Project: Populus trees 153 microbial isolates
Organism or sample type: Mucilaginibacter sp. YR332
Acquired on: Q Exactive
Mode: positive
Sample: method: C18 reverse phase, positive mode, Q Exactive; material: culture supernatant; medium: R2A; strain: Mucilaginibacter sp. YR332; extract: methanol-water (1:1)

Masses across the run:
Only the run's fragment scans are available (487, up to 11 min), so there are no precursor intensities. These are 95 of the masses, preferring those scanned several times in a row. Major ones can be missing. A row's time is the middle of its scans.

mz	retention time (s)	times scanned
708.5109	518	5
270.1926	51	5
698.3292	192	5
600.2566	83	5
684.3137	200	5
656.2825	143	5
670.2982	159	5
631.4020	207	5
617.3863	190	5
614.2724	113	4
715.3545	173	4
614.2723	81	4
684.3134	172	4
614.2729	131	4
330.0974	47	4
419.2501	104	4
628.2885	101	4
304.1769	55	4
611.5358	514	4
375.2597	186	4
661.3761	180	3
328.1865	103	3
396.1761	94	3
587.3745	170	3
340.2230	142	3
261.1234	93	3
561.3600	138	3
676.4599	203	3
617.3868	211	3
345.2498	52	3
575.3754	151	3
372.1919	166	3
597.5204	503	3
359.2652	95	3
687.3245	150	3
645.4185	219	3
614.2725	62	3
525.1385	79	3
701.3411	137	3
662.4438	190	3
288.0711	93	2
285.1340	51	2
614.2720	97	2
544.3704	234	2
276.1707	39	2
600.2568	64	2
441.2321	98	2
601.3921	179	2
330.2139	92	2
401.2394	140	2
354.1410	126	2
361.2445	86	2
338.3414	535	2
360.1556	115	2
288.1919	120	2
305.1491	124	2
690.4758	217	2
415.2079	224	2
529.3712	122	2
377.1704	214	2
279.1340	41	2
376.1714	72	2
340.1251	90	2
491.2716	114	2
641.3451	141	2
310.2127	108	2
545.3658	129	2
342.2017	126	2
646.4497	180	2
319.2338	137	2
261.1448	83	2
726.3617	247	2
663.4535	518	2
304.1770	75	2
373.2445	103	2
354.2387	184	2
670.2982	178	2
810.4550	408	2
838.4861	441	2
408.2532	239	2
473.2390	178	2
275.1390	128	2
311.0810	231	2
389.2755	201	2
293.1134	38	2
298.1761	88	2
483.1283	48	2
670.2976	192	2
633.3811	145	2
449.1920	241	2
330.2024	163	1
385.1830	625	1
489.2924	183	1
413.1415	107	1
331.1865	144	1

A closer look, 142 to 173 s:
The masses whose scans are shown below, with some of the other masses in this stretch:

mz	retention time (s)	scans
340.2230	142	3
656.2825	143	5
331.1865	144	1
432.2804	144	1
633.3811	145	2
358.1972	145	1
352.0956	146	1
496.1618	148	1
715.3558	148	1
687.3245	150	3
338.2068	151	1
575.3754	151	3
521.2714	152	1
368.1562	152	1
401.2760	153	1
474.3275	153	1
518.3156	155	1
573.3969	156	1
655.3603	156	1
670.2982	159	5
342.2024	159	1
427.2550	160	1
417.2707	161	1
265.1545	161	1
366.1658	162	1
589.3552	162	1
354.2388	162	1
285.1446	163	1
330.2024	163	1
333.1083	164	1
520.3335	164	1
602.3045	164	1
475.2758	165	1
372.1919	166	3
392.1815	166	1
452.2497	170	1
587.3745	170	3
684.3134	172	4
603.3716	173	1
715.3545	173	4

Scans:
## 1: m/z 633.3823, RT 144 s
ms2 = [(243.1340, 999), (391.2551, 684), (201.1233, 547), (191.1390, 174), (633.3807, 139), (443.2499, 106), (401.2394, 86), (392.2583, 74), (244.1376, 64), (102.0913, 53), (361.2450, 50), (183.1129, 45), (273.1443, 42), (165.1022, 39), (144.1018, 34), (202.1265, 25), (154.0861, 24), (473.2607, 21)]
Likely formula C28H52N6O10 ([M+H]+, ion C28H53N6O10+).
Assigned peaks:
  102.0913 C5H12NO+
  183.1129 C9H15N2O2+
  191.1390 C8H19N2O3+
  201.1233 C9H17N2O3+
  243.1340 C11H19N2O4+
  273.1443 C12H21N2O5+
  361.2450 C16H33N4O5+
  391.2551 C17H35N4O6+
  443.2499 C20H35N4O7+ loss of C8H18N2O3
  633.3807 precursor
Possible structures for C28H52N6O10 [M+H]+ (probability):
  CC(=O)N(O)CCCCCNC(=O)CCC(=O)N(O)CCCCCNC(=O)CCC(=O)N(O)CCCCCNC(=O)C(C)O (in silico) 0.20
  other 0.80

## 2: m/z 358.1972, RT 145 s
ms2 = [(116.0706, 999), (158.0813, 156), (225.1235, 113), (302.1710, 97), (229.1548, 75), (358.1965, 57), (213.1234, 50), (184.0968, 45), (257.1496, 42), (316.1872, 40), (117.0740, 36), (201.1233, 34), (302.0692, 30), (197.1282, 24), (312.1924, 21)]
Likely formula C16H27N3O6 ([M+H]+, ion C16H28N3O6+). Likely class: Carboxylic acids and derivatives.
Assigned peaks:
  116.0706 C5H10NO2+
  158.0813 C7H12NO3+
  184.0968 C9H14NO3+ loss of C7H14N2O3
  213.1234 C10H17N2O3+ loss of C6H11NO3
  225.1235 C11H17N2O3+ loss of C5H11NO3
  229.1548 C11H21N2O3+ loss of C5H7NO3
  257.1496 C12H21N2O4+ loss of C4H7NO2
  302.1710 C13H24N3O5+ loss of C3H4O
  358.1965 precursor

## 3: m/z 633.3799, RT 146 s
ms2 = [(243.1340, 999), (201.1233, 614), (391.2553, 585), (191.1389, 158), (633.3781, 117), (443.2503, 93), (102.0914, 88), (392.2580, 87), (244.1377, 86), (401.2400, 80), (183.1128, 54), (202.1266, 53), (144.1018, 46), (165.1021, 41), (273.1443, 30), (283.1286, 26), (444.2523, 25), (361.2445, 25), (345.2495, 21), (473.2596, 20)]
Likely formula C28H52N6O10 ([M+H]+, ion C28H53N6O10+).
Assigned peaks:
  102.0914 C5H12NO+
  144.1018 C7H14NO2+
  165.1021 C9H13N2O+
  183.1128 C9H15N2O2+
  191.1389 C8H19N2O3+
  201.1233 C9H17N2O3+
  243.1340 C11H19N2O4+
  391.2553 C17H35N4O6+
  443.2503 C20H35N4O7+ loss of C8H18N2O3
  633.3781 precursor
Possible structures for C28H52N6O10 [M+H]+ (probability):
  CC(=O)N(O)CCCCCNC(=O)CCC(=O)N(O)CCCCCNC(=O)CCC(=O)N(O)CCCCCNC(=O)C(C)O (in silico) 0.20
  other 0.80

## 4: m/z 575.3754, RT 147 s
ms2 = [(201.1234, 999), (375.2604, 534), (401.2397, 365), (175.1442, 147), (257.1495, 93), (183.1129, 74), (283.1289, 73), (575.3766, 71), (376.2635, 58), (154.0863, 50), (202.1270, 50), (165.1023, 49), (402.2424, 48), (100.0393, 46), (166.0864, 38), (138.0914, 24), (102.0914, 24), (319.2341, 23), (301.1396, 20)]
Likely formula C26H50N6O8 ([M+H]+, ion C26H51N6O8+). Likely class: Fatty Acyls.
Assigned peaks:
  100.0393 C4H6NO2+
  154.0863 C8H12NO2+
  165.1023 C9H13N2O+
  175.1442 C8H19N2O2+
  183.1129 C9H15N2O2+
  201.1234 C9H17N2O3+
  257.1495 C12H21N2O4+
  283.1289 C13H19N2O5+
  375.2604 C17H35N4O5+
  401.2397 C18H33N4O6+ loss of C8H18N2O2
  575.3766 precursor
Possible structures for C26H50N6O8 [M+H]+ (probability):
  CCC(=O)N(O)CCCCCNC(=O)CCC(=O)N(O)CCCCCNC(=O)CCC(=O)N(O)CCCCCN 0.45
  CC(=O)N(O)CCCCCCNC(=O)CCC(=O)N(O)CCCCCNC(=O)CCC(=O)N(O)CCCCCN (in silico) 0.05
  other 0.50

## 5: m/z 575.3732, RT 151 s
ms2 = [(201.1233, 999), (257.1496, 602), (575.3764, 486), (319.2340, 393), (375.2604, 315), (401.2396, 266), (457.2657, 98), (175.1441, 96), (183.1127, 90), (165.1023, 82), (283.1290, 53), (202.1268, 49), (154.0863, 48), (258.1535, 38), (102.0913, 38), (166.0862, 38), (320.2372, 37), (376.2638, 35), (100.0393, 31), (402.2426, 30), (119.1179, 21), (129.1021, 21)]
Likely formula C26H50N6O8 ([M+H]+, ion C26H51N6O8+). Likely class: Fatty Acyls.
Assigned peaks:
  154.0863 C8H12NO2+
  165.1023 C9H13N2O+
  175.1441 C8H19N2O2+
  183.1127 C9H15N2O2+
  201.1233 C9H17N2O3+
  257.1496 C12H21N2O4+
  283.1290 C13H19N2O5+
  319.2340 C14H31N4O4+
  375.2604 C17H35N4O5+
  401.2396 C18H33N4O6+ loss of C8H18N2O2
  457.2657 C21H37N4O7+ loss of C5H14N2O
  575.3764 precursor
Possible structures for C26H50N6O8 [M+H]+ (probability):
  CCC(=O)N(O)CCCCCNC(=O)CCC(=O)N(O)CCCCCNC(=O)CCC(=O)N(O)CCCCCN 0.45
  CC(=O)N(O)CCCCCCNC(=O)CCC(=O)N(O)CCCCCNC(=O)CCC(=O)N(O)CCCCCN (in silico) 0.05
  other 0.50

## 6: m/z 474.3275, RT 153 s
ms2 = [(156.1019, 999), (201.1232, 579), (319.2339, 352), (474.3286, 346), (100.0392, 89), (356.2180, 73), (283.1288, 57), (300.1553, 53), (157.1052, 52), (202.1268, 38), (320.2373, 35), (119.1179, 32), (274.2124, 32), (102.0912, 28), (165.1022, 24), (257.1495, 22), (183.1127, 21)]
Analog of deferoxamine (CC(=O)N(O)CCCCCNC(=O)CCC(=O)N(O)CCCCCNC(=O)CCC(=O)N(O)CCCCCN); mass difference -87.0320, -C3H5NO2. Likely C22H43N5O6, observed as [M+H]+. The link is tentative.
Assigned peaks:
  100.0392 C4H6NO2+
  102.0912 C5H12NO+
  119.1179 C5H15N2O+
  156.1019 C8H14NO2+
  165.1022 C9H13N2O+
  183.1127 C9H15N2O2+
  201.1232 C9H17N2O3+
  274.2124 C13H28N3O3+
  319.2339 C14H31N4O4+ loss of C8H13NO2
  474.3286 precursor

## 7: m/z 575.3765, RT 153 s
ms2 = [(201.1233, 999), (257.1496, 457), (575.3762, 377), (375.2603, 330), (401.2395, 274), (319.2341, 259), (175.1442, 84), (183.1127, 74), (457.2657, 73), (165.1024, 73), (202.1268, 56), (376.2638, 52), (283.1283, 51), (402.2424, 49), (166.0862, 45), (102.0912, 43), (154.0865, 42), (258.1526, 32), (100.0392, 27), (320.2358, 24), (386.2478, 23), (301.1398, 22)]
Level 3: related to the [M+H]+ ion of deferoxamine, CC(=O)N(O)CCCCCNC(=O)CCC(=O)N(O)CCCCCNC(=O)CCC(=O)N(O)CCCCCN, with +CH2 (+14.0157 Da). That gives C26H50N6O8 ([M+H]+). Probably one more CH2 (methylated form or homolog); the site is not known. Treat the relationship as a lead only.
Assigned peaks:
  100.0392 C4H6NO2+
  102.0912 C5H12NO+
  154.0865 C8H12NO2+
  165.1024 C9H13N2O+
  166.0862 C9H12NO2+
  183.1127 C9H15N2O2+
  201.1233 C9H17N2O3+
  257.1496 C12H21N2O4+
  283.1283 C13H19N2O5+
  319.2341 C14H31N4O4+
  375.2603 C17H35N4O5+
  401.2395 C18H33N4O6+ loss of C8H18N2O2
  457.2657 C21H37N4O7+ loss of C5H14N2O
  575.3762 precursor

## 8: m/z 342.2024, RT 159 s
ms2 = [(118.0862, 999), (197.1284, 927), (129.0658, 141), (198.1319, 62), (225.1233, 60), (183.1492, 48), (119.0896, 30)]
Tentative composition C16H28N3O5+.
Assigned peaks:
  118.0862 C5H12NO2+
  129.0658 C5H9N2O2+
  183.1492 C10H19N2O+ loss of C6H9NO4
  197.1284 C10H17N2O2+ loss of C6H11NO3
  225.1233 C11H17N2O3+ loss of C5H11NO2

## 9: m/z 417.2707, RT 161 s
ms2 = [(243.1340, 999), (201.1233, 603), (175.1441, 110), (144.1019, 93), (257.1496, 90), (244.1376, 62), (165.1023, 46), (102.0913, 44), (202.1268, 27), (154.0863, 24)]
Likely formula C19H36N4O6 ([M+H]+, ion C19H37N4O6+). Likely class: Fatty Acyls.
Assigned peaks:
  102.0913 C5H12NO+
  144.1019 C7H14NO2+
  165.1023 C9H13N2O+
  175.1441 C8H19N2O2+
  201.1233 C9H17N2O3+
  243.1340 C11H19N2O4+ loss of C8H18N2O2
  257.1496 C12H21N2O4+ loss of C7H16N2O2
Possible structures for C19H36N4O6 [M+H]+ (probability):
  CCC(=O)NCCCCCN(O)C(=O)CCC(=O)NCCCCCN(O)C(C)=O (in silico) 0.09
  CCC(=O)N(O)CCCCCNC(=O)CCC(=O)N(O)CCCCCNC(C)=O (in silico) 0.05
  other 0.86

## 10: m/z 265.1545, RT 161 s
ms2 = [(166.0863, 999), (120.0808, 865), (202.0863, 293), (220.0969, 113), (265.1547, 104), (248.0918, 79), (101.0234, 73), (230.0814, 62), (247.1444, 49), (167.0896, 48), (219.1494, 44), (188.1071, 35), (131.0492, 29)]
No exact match. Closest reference: Glycyl-L-phenylalanine, NCC(=O)NC(Cc1ccccc1)C(=O)O ([M+H]+ 223.1077), shifted by +42.0470 (+C3H6). Likely C14H20N2O3, observed as [M+H]+. The formula is firmer than the structure.
Assigned peaks:
  120.0808 C8H10N+ loss of C6H11NO3
  131.0492 C9H7O+ loss of C5H14N2O2
  166.0863 C9H12NO2+ loss of C5H9NO
  188.1071 C12H14NO+ loss of C2H7NO2
  219.1494 C13H19N2O+ loss of CH2O2
  220.0969 C12H14NO3+ loss of C2H7N
  247.1444 C14H19N2O2+ loss of H2O
  265.1547 precursor

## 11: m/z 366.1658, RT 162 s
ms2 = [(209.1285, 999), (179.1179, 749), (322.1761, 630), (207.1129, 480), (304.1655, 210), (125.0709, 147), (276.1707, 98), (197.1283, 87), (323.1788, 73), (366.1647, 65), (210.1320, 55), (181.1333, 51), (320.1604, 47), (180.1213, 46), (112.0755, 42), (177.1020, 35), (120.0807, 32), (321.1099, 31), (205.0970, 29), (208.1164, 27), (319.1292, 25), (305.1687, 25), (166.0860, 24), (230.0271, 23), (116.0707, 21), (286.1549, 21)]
Likely formula C17H23N3O6 ([M+H]+, ion C17H24N3O6+). Likely class: Carboxylic acids and derivatives.
Assigned peaks:
  112.0755 C6H10NO+
  125.0709 C6H9N2O+
  179.1179 C10H15N2O+ loss of C7H9NO5
  181.1333 C10H17N2O+ loss of C7H7NO5
  197.1283 C10H17N2O2+ loss of C7H7NO4
  207.1129 C11H15N2O2+ loss of C6H9NO4
  209.1285 C11H17N2O2+ loss of C6H7NO4
  276.1707 C15H22N3O2+ loss of C2H2O4
  304.1655 C16H22N3O3+ loss of CH2O3
  320.1604 C16H22N3O4+ loss of CH2O2
  322.1761 C16H24N3O4+ loss of CO2
  366.1647 precursor

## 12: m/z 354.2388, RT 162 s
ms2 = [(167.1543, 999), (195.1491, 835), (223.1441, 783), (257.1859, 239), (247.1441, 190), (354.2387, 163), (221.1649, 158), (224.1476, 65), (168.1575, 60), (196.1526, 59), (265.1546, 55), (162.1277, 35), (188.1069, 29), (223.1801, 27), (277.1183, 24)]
Likely formula C18H31N3O4 ([M+H]+, ion C18H32N3O4+). Likely class: Carboxylic acids and derivatives.
Assigned peaks:
  167.1543 C10H19N2+ loss of C8H13NO4
  195.1491 C11H19N2O+ loss of C7H13NO3
  221.1649 C13H21N2O+ loss of C5H11NO3
  223.1441 C12H19N2O2+ loss of C6H13NO2
  257.1859 C13H25N2O3+ loss of C5H7NO
  265.1546 C14H21N2O3+ loss of C4H11NO
  354.2387 precursor

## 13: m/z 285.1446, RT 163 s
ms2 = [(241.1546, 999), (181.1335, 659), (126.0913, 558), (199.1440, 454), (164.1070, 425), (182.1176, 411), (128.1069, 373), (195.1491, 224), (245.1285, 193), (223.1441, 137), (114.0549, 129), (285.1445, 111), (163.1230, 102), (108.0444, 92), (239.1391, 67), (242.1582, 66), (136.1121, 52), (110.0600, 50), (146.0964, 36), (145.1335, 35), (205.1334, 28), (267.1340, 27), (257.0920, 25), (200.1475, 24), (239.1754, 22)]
Composition C13H21N2O5+; not identified further.
Assigned peaks:
  108.0444 C6H6NO+ loss of C7H15NO4
  110.0600 C6H8NO+ loss of C7H13NO4
  114.0549 C5H8NO2+ loss of C8H13NO3
  126.0913 C7H12NO+ loss of C6H9NO4
  128.1069 C7H14NO+ loss of C6H7NO4
  136.1121 C9H14N+ loss of C4H7NO5
  163.1230 C10H15N2+ loss of C3H6O5
  164.1070 C10H14NO+ loss of C3H7NO4
  181.1335 C10H17N2O+ loss of C3H4O4
  182.1176 C10H16NO2+ loss of C3H5NO3
  195.1491 C11H19N2O+ loss of C2H2O4
  199.1440 C10H19N2O2+ loss of C3H2O3
  223.1441 C12H19N2O2+ loss of CH2O3
  239.1391 C12H19N2O3+ loss of CH2O2
  241.1546 C12H21N2O3+ loss of CO2
  285.1445 precursor

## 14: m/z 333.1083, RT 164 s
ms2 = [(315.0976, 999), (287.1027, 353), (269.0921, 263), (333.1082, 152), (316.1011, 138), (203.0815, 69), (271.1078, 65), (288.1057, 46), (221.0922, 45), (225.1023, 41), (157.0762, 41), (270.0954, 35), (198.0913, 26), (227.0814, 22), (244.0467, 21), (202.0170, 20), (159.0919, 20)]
Likely formula C16H16N2O6 ([M+H]+, ion C16H17N2O6+).
Assigned peaks:
  157.0762 C10H9N2+ loss of C6H8O6
  203.0815 C11H11N2O2+ loss of C5H6O4
  221.0922 C11H13N2O3+ loss of C5H4O3
  225.1023 C14H13N2O+ loss of C2H4O5
  269.0921 C15H13N2O3+ loss of CH2O2 + H2O
  271.1078 C15H15N2O3+ loss of CH2O3
  287.1027 C15H15N2O4+ loss of CH2O2
  315.0976 C16H15N2O5+ loss of H2O
  333.1082 precursor
Possible structures for C16H16N2O6 [M+H]+ (probability):
  O=C(O)CCC(=O)C(=O)NC(Cc1c[nH]c2ccccc12)C(=O)O (in silico) 0.07
  O=C(O)CCC1(C(=O)O)NC(C(=O)O)Cc2c1[nH]c1ccccc21 0.04
  other 0.89

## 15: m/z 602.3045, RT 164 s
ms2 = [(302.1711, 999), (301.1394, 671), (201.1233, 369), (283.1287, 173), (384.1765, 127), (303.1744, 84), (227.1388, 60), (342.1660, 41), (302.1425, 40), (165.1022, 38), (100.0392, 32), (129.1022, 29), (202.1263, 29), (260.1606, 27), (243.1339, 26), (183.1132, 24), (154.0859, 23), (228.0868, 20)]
Tentative formulas, best first: C29H45N3NaO9+ 0.21. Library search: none.

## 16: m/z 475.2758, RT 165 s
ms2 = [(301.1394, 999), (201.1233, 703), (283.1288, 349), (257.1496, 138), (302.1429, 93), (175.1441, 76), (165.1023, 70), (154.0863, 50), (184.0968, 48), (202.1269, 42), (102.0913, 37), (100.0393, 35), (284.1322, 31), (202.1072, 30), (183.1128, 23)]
Likely formula C21H38N4O8 ([M+H]+, ion C21H39N4O8+). Likely class: Fatty Acyls.
Assigned peaks:
  154.0863 C8H12NO2+
  165.1023 C9H13N2O+
  175.1441 C8H19N2O2+
  184.0968 C9H14NO3+
  201.1233 C9H17N2O3+
  257.1496 C12H21N2O4+
  283.1288 C13H19N2O5+ loss of C8H20N2O3
  301.1394 C13H21N2O6+ loss of C8H18N2O2

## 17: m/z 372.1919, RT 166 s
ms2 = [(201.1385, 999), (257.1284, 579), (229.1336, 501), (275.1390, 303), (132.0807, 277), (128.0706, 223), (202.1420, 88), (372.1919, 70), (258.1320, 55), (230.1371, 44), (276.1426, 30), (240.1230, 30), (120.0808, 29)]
Likely formula C20H25N3O4 ([M+H]+, ion C20H26N3O4+). Likely class: Carboxylic acids and derivatives.
Assigned peaks:
  128.0706 C6H10NO2+
  132.0807 C9H10N+
  201.1385 C13H17N2+ loss of C7H9NO4
  229.1336 C14H17N2O+ loss of C6H9NO3
  257.1284 C15H17N2O2+ loss of C5H9NO2
  275.1390 C15H19N2O3+ loss of C5H7NO
  372.1919 precursor

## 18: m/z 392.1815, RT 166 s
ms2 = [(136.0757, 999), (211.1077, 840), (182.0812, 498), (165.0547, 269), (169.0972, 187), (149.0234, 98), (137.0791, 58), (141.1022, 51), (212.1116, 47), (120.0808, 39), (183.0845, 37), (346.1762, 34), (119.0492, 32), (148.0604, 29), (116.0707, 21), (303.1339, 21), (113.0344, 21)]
Likely formula C19H25N3O6 ([M+H]+, ion C19H26N3O6+).
Assigned peaks:
  136.0757 C8H10NO+
  141.1022 C7H13N2O+
  149.0234 C8H5O3+
  165.0547 C9H9O3+
  169.0972 C8H13N2O2+
  182.0812 C9H12NO3+
  211.1077 C10H15N2O3+ loss of C9H11NO3

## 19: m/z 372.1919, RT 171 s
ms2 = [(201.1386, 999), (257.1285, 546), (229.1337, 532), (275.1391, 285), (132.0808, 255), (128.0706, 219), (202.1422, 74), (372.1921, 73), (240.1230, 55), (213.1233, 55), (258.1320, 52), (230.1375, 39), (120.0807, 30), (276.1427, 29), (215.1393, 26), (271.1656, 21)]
Likely formula C20H25N3O4 ([M+H]+, ion C20H26N3O4+).
Assigned peaks:
  128.0706 C6H10NO2+
  132.0808 C9H10N+
  201.1386 C13H17N2+ loss of C7H9NO4
  213.1233 C10H17N2O3+ loss of C10H9NO
  229.1337 C14H17N2O+ loss of C6H9NO3
  240.1230 C12H18NO4+ loss of C8H8N2
  257.1285 C15H17N2O2+ loss of C5H9NO2
  275.1391 C15H19N2O3+ loss of C5H7NO
  372.1921 precursor

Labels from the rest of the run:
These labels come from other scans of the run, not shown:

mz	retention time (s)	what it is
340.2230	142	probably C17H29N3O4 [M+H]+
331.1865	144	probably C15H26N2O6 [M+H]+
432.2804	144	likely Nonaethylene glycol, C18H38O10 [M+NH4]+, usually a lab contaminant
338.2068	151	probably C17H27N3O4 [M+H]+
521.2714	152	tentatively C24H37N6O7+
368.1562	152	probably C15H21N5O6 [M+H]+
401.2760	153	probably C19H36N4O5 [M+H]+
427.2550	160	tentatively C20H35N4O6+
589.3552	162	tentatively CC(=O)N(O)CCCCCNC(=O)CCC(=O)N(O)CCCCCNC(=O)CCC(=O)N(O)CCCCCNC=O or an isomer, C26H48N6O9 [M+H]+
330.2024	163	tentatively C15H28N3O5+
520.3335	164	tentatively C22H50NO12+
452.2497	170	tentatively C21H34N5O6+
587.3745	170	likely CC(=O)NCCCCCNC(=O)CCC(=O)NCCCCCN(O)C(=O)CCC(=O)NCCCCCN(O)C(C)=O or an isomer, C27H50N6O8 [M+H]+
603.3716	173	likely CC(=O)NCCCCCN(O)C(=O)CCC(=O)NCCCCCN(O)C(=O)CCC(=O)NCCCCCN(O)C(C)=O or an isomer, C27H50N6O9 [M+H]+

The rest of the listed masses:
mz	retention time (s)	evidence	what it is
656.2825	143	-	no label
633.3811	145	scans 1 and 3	probably C28H52N6O10 [M+H]+
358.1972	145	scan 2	probably C16H27N3O6 [M+H]+
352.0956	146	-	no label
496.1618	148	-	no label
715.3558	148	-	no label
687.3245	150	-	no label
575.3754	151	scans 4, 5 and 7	probably C26H50N6O8 [M+H]+
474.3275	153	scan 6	probably C22H43N5O6 [M+H]+
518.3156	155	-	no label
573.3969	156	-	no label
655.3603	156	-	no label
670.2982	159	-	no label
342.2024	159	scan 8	tentatively C16H28N3O5+
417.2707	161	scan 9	probably C19H36N4O6 [M+H]+
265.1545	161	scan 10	probably C14H20N2O3 [M+H]+
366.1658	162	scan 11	probably C17H23N3O6 [M+H]+
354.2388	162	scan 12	probably C18H31N3O4 [M+H]+
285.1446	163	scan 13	C13H21N2O5+
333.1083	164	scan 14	probably C16H16N2O6 [M+H]+
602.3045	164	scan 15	no label
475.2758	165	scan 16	probably C21H38N4O8 [M+H]+
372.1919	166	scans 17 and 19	probably C20H25N3O4 [M+H]+
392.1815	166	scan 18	probably C19H25N3O6 [M+H]+
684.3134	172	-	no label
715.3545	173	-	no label